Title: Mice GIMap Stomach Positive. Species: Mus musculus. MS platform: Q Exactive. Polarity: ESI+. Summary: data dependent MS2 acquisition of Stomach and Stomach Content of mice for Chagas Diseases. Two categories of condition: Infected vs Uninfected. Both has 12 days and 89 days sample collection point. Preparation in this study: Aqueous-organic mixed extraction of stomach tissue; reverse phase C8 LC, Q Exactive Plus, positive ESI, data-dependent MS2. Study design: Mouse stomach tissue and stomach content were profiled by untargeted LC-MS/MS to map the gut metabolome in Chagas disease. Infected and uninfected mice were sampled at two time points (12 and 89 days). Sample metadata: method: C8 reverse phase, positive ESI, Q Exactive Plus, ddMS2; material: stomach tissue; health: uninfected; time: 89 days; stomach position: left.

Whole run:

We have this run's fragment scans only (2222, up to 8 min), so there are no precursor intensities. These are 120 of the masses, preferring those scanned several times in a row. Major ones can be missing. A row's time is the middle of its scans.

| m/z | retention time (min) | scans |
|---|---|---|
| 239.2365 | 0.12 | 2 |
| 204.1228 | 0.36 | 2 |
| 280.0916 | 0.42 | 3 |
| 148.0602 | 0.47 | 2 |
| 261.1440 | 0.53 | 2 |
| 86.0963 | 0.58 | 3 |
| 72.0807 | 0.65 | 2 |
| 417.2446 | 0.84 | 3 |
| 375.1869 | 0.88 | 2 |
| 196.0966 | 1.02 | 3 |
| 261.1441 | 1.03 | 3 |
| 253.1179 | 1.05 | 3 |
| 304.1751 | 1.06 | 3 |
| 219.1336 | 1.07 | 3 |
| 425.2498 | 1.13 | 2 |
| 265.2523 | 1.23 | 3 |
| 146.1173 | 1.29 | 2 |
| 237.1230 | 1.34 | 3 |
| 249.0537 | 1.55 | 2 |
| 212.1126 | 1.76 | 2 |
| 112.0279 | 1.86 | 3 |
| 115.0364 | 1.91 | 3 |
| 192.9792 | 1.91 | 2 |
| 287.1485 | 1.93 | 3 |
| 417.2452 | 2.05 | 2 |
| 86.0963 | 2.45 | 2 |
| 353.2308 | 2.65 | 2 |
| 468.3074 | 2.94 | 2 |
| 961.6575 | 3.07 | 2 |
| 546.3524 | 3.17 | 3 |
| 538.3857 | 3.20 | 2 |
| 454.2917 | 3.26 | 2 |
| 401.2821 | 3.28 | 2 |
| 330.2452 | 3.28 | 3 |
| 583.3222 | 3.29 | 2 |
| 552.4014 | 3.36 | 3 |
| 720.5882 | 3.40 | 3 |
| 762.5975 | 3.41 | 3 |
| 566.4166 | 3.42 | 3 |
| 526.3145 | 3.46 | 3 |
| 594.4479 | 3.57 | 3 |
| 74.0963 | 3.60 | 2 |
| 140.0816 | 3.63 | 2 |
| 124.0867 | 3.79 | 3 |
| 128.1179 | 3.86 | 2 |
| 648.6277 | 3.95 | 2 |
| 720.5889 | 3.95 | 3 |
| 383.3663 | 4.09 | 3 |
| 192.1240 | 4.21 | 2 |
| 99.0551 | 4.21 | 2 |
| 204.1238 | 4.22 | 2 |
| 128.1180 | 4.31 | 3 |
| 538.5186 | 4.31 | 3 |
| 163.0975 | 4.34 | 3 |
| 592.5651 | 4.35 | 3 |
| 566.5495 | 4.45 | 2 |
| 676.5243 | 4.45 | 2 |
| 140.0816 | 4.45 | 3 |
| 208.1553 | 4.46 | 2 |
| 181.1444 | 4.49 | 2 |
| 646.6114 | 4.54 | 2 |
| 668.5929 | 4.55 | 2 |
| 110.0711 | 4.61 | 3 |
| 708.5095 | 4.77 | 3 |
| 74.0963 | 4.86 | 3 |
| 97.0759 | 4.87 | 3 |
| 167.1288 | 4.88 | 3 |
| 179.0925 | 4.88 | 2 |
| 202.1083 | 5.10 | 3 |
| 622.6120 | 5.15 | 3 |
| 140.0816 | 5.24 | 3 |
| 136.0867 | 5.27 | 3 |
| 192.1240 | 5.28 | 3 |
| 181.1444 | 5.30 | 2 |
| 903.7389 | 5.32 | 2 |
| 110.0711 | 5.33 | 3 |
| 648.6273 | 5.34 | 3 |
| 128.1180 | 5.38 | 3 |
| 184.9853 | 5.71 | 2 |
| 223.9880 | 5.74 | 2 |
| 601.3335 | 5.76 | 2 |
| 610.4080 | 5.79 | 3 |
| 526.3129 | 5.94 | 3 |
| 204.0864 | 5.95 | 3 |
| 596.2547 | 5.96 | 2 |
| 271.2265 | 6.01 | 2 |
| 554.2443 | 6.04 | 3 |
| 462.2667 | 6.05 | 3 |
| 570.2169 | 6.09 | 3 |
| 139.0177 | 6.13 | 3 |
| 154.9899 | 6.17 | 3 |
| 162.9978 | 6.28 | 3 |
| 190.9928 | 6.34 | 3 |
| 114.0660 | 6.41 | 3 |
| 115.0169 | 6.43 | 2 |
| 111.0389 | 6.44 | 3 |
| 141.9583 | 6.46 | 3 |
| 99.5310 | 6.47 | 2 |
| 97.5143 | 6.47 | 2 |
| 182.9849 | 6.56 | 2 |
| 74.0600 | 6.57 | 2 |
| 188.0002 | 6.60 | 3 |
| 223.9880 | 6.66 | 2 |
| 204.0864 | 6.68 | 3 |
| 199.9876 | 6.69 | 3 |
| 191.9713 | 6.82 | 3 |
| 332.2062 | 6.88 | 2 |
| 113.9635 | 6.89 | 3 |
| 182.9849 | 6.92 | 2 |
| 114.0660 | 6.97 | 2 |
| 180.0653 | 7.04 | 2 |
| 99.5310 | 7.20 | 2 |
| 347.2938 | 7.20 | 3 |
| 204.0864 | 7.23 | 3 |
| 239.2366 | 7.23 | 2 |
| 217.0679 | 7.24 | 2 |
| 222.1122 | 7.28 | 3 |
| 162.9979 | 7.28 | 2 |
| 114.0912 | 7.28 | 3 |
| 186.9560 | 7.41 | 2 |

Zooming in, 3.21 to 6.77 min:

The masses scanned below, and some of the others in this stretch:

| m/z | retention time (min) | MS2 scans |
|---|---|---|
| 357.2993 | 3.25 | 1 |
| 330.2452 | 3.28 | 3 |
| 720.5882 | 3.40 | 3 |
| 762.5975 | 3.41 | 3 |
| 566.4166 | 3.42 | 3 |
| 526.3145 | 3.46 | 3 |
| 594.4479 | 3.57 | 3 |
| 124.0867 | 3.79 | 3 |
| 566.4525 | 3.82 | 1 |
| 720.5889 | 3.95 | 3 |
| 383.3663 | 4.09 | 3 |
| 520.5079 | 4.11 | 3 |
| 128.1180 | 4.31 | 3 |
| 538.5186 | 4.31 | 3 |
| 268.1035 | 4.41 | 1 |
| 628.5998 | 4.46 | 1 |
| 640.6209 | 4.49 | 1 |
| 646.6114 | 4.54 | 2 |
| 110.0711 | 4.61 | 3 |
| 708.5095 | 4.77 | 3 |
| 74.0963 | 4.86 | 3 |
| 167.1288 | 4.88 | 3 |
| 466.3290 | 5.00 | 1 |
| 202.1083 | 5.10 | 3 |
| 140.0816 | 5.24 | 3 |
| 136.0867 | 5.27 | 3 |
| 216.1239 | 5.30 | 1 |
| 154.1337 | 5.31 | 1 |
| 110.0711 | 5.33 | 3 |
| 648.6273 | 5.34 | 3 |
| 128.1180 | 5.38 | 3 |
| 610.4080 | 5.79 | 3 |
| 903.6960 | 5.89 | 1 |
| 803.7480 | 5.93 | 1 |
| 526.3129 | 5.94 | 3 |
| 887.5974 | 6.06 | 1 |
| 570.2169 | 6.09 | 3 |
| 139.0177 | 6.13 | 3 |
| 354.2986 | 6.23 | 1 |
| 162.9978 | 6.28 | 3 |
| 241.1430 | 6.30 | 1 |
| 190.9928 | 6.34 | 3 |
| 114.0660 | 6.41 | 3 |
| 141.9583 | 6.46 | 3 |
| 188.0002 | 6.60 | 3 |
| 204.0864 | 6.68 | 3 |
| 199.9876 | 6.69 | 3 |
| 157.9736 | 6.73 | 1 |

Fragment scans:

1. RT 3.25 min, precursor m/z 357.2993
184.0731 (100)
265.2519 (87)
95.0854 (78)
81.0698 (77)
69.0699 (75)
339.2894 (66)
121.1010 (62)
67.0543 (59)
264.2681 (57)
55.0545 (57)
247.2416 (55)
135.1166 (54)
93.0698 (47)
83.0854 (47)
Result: Best formula C21H40O4 as [M+H]+; not identified further.
Annotated peaks: m/z 55.0545 C4H7+; m/z 67.0543 C5H7+; m/z 69.0699 C5H9+; m/z 81.0698 C6H9+; m/z 83.0854 C6H11+; m/z 93.0698 C7H9+; m/z 95.0854 C7H11+; m/z 121.1010 C9H13+; m/z 135.1166 C10H15+; m/z 247.2416 C18H31+; m/z 265.2519 C18H33O+; m/z 339.2894 C21H39O3+

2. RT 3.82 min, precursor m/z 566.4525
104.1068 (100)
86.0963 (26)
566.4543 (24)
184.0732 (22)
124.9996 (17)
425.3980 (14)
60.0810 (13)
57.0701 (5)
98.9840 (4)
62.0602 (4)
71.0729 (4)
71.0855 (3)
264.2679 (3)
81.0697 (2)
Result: C30H65NO6P+; most likely C30H64NO6P as [M+H]+. No structure assigned. Estimated probability 0.93. Class: Glycerophospholipids.
Annotated peaks: m/z 57.0701 C4H9+; m/z 60.0810 C3H10N+; m/z 86.0963 C5H12N+; m/z 98.9840 H4O4P+; m/z 104.1068 C5H14NO+; m/z 124.9996 C2H6O4P+; m/z 184.0732 C5H15NO4P+; m/z 425.3980 C27H53O3+; m/z 566.4543 C30H65NO6P+ precursor

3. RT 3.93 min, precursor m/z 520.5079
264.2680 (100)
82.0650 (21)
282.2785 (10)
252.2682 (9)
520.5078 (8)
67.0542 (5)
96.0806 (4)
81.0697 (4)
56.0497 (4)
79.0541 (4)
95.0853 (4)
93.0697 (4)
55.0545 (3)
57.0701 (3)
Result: Composition C34H66NO2+; not identified further. Estimated probability 1.00. Class: Sphingolipids.
Annotated peaks: m/z 56.0497 C3H6N+; m/z 67.0542 C5H7+; m/z 79.0541 C6H7+; m/z 81.0697 C6H9+; m/z 82.0650 C5H8N+; m/z 96.0806 C6H10N+; m/z 252.2682 C17H34N+; m/z 264.2680 C18H34N+; m/z 282.2785 C18H36NO+; m/z 520.5078 C34H66NO2+ precursor

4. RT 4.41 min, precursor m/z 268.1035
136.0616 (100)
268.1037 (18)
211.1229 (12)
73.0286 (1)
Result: Composition C10H14N5O4+; not identified further. Estimated probability 0.98.
Annotated peaks: m/z 136.0616 C5H6N5+; m/z 268.1037 C10H14N5O4+ precursor
Chance of each structure for C10H13N5O4 [M+H]+: 2-(6-aminopurin-9-yl)-5-methoxyoxolane-3,4-diol, COC1OC(n2cnc3c(N)ncnc32)C(O)C1O 0.10; Adenosine, Nc1ncnc2c1ncn2C1OC(CO)C(O)C1O 0.07; 2-(hydroxymethyl)-5-(2-imino-1H-purin-9-yl)oxolane-3,4-diol, N=c1nc2c(c[nH]1)ncn2C1OC(CO)C(O)C1O 0.06; none of these 0.77

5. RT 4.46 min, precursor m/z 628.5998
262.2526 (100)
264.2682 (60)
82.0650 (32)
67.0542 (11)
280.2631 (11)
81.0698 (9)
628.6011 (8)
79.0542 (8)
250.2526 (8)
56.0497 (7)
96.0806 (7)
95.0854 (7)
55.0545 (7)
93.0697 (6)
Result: Fragments are those of a ceramide. Mass fits Cer 42:3;O2, C42H79NO3, as [M+H-H2O]+. Sum composition; the individual chains are not resolved.
Annotated peaks: m/z 55.0545 C4H7+; m/z 56.0497 C3H6N+; m/z 67.0542 C5H7+; m/z 79.0542 C6H7+; m/z 81.0698 C6H9+; m/z 82.0650 C5H8N+; m/z 93.0697 C7H9+; m/z 95.0854 C7H11+; m/z 96.0806 C6H10N+; m/z 250.2526 C17H32N+; m/z 262.2526 C18H32N+; m/z 264.2682 C18H34N+; m/z 280.2631 C18H34NO+; m/z 628.6011 C42H78NO2+ precursor

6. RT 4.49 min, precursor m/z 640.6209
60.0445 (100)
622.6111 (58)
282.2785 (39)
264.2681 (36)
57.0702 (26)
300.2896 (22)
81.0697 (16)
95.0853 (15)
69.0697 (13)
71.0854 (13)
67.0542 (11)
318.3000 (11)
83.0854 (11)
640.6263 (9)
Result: A weak lead: Cer 40:0;O3, C40H81NO4, [M+H]+. Estimated probability 0.62.
Annotated peaks: m/z 57.0702 C4H9+; m/z 60.0445 C2H6NO+; m/z 67.0542 C5H7+; m/z 69.0697 C5H9+; m/z 71.0854 C5H11+; m/z 81.0697 C6H9+; m/z 83.0854 C6H11+; m/z 95.0853 C7H11+; m/z 264.2681 C18H34N+; m/z 282.2785 C18H36NO+; m/z 300.2896 C18H38NO2+; m/z 318.3000 C18H40NO3+; m/z 622.6111 C40H80NO3+; m/z 640.6263 C40H82NO4+ precursor

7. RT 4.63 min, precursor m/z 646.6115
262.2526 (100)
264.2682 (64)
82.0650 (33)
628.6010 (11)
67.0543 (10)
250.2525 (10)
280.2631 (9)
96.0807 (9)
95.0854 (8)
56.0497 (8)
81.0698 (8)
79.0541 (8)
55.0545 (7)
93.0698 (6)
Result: Elutes with scan 5, and together they fit one molecule, C42H79NO3, as [M+H-H2O]+ there and [M+H]+ here. [M+H]+ of Cer 42:3;O2, C42H79NO3 (rule-based lipid annotation).
Annotated peaks: m/z 55.0545 C4H7+; m/z 56.0497 C3H6N+; m/z 67.0543 C5H7+; m/z 79.0541 C6H7+; m/z 81.0698 C6H9+; m/z 82.0650 C5H8N+; m/z 93.0698 C7H9+; m/z 95.0854 C7H11+; m/z 96.0807 C6H10N+; m/z 250.2525 C17H32N+; m/z 262.2526 C18H32N+; m/z 264.2682 C18H34N+; m/z 280.2631 C18H34NO+; m/z 628.6010 C42H78NO2+

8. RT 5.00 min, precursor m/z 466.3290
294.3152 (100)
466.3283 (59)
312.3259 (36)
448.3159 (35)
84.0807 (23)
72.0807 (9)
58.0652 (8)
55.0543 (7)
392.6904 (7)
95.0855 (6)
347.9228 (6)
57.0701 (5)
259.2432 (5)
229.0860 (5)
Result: C23H49NO6P+; most likely C23H48NO6P as [M+H]+. No structure assigned. Estimated probability 0.93. Class: Glycerophospholipids.
Annotated peaks: m/z 55.0543 C4H7+; m/z 57.0701 C4H9+; m/z 58.0652 C3H8N+; m/z 72.0807 C4H10N+; m/z 84.0807 C5H10N+; m/z 95.0855 C7H11+; m/z 294.3152 C20H40N+; m/z 312.3259 C20H42NO+; m/z 466.3283 C23H49NO6P+ precursor

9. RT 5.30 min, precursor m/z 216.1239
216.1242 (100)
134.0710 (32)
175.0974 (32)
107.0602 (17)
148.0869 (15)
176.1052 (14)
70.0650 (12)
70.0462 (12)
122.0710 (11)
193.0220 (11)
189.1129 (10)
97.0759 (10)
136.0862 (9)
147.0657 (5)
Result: Composition C11H14N5+; not identified further. Estimated probability 1.00.
Annotated peaks: m/z 70.0650 C4H8N+; m/z 97.0759 C5H9N2+; m/z 107.0602 C6H7N2+; m/z 122.0710 C6H8N3+; m/z 134.0710 C7H8N3+; m/z 136.0862 C7H10N3+; m/z 147.0657 C7H7N4+; m/z 148.0869 C8H10N3+; m/z 175.0974 C9H11N4+; m/z 176.1052 C9H12N4+•; m/z 189.1129 C10H13N4+; m/z 216.1242 C11H14N5+ precursor

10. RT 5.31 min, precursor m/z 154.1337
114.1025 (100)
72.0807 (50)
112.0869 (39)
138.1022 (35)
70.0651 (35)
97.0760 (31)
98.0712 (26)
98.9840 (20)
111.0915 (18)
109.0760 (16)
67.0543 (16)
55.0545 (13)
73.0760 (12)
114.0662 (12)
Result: Composition C8H16N3+; not identified further. A better scan would help confirm this. Estimated probability 0.97.
Annotated peaks: m/z 55.0545 C4H7+; m/z 67.0543 C5H7+; m/z 70.0651 C4H8N+; m/z 72.0807 C4H10N+; m/z 73.0760 C3H9N2+; m/z 97.0760 C5H9N2+; m/z 98.0712 C4H8N3+; m/z 109.0760 C6H9N2+; m/z 111.0915 C6H11N2+; m/z 112.0869 C5H10N3+; m/z 114.1025 C5H12N3+; m/z 138.1022 C7H12N3+

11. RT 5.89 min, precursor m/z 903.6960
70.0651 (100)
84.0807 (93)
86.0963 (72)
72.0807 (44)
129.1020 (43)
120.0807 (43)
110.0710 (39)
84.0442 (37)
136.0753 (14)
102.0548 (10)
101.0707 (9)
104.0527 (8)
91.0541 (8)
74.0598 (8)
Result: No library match. Formula: undetermined. Low-mass fragments fit 136.0753 C8H10NO+, 129.1020 C6H13N2O+, 120.0807 C8H10N+, 110.0710 C5H8N3+, 102.0548 C4H8NO2+, 101.0707 C4H9N2O+, 91.0541 C7H7+, 86.0963 C5H12N+, 84.0807 C5H10N+, 84.0442 C4H6NO+, 74.0598 C3H8NO+, 72.0807 C4H10N+, 70.0651 C4H8N+.

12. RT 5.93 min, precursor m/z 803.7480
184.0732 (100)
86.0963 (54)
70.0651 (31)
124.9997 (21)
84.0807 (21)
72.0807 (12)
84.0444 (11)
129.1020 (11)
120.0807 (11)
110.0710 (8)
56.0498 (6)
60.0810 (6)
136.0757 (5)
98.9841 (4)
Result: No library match. Formula: undetermined. Low-mass fragments fit 129.1020 C6H13N2O+, 120.0807 C8H10N+, 110.0710 C5H8N3+, 86.0963 C5H12N+, 84.0807 C5H10N+, 84.0444 C4H6NO+, 72.0807 C4H10N+, 70.0651 C4H8N+, 60.0810 C3H10N+, 56.0498 C3H6N+.

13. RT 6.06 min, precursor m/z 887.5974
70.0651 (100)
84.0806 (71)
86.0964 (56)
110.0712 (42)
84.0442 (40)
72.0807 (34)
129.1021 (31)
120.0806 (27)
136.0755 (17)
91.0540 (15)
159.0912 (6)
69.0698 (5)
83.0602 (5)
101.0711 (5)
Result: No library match. Formula: undetermined. Low-mass fragments fit 159.0912 C10H11N2+, 136.0755 C8H10NO+, 129.1021 C6H13N2O+, 120.0806 C8H10N+, 110.0712 C5H8N3+, 91.0540 C7H7+, 86.0964 C5H12N+, 84.0806 C5H10N+, 84.0442 C4H6NO+, 72.0807 C4H10N+, 70.0651 C4H8N+, 69.0698 C5H9+.

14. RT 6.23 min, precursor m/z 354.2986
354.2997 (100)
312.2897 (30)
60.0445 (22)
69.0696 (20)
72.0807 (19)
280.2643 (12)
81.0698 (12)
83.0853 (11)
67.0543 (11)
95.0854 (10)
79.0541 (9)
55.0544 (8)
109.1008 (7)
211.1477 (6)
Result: Composition C21H40NO3+; not identified further. A better scan would help confirm this. Estimated probability 0.95.
Annotated peaks: m/z 55.0544 C4H7+; m/z 60.0445 C2H6NO+; m/z 67.0543 C5H7+; m/z 69.0696 C5H9+; m/z 72.0807 C4H10N+; m/z 79.0541 C6H7+; m/z 81.0698 C6H9+; m/z 83.0853 C6H11+; m/z 95.0854 C7H11+; m/z 109.1008 C8H13+; m/z 312.2897 C19H38NO2+; m/z 354.2997 C21H40NO3+ precursor

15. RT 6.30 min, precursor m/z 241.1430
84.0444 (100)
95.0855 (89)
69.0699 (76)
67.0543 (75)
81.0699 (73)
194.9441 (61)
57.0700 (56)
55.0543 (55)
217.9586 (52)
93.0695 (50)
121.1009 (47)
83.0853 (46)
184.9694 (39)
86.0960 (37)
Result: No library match. Formula: undetermined. Losses from the precursor: C6H10O4 to 95.0855. Low-mass fragments fit 121.1009 C9H13+, 95.0855 C7H11+, 93.0695 C7H9+, 86.0960 C5H12N+, 83.0853 C6H11+, 81.0699 C6H9+, 69.0699 C5H9+, 67.0543 C5H7+, 57.0700 C4H9+, 55.0543 C4H7+.

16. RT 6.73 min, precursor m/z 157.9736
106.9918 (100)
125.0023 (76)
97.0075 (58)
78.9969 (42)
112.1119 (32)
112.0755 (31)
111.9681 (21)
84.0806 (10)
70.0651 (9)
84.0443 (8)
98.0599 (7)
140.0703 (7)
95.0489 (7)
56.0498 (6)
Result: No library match. Formula: undetermined. Losses from the precursor: CH2O2 to 111.9681.

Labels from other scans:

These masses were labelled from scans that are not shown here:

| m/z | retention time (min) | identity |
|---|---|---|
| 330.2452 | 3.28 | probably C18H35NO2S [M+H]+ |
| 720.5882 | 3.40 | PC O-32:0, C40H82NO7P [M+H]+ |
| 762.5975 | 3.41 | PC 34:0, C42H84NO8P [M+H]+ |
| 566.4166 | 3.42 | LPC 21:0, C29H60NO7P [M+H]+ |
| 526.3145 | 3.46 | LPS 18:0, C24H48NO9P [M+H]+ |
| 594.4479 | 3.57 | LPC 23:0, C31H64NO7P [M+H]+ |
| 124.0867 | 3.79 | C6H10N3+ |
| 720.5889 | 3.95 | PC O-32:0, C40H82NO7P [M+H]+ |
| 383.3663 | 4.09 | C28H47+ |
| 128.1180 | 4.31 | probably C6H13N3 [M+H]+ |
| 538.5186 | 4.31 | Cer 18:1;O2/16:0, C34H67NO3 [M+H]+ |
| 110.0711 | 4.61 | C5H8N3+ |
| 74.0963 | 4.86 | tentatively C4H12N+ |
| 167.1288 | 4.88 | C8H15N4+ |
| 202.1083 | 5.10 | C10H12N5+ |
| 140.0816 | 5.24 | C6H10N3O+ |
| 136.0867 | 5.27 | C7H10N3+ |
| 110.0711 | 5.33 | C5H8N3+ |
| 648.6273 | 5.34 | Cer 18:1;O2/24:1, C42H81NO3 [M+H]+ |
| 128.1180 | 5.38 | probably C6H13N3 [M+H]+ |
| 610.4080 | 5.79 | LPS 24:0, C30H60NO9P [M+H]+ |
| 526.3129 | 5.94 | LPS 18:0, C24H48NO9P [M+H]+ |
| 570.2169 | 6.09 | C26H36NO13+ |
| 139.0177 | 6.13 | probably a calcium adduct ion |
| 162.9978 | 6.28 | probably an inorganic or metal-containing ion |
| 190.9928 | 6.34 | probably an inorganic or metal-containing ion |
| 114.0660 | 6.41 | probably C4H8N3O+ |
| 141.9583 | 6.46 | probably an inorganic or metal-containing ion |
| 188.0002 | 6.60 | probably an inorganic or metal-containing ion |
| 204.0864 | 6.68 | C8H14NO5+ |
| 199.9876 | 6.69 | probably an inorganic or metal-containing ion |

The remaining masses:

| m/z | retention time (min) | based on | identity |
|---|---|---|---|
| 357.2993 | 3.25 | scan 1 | probably C21H40O4 [M+H]+ |
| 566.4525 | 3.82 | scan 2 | probably C30H64NO6P [M+H]+ |
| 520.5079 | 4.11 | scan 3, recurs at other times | C34H66NO2+ (perhaps background, or a peak's tail) |
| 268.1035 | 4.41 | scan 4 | C10H14N5O4+ |
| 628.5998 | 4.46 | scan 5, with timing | probably [M+H-H2O]+ of the molecule that gives 646.6114 (Cer 42:3;O2) |
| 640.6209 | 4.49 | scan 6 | tentatively Cer 40:0;O3, C40H81NO4 [M+H]+ |
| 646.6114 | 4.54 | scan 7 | Cer 42:3;O2, C42H79NO3 [M+H]+ |
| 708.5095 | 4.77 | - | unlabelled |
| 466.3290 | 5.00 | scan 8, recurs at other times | probably C23H48NO6P [M+H]+ (perhaps background, or a peak's tail) |
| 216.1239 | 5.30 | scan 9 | C11H14N5+ |
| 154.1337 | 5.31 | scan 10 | probably C8H16N3+ |
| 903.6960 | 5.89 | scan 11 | unlabelled |
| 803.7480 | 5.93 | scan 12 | unlabelled |
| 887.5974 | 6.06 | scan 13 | unlabelled |
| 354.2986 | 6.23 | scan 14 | probably C21H40NO3+ |
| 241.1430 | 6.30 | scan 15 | unlabelled |
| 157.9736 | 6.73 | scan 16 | unlabelled |

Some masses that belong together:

- At 4.54 min, 2 masses probably come from one molecule, Cer 42:3;O2 (C42H79NO3): 646.6114 [M+H]+ and 628.5998 [M+H-H2O]+.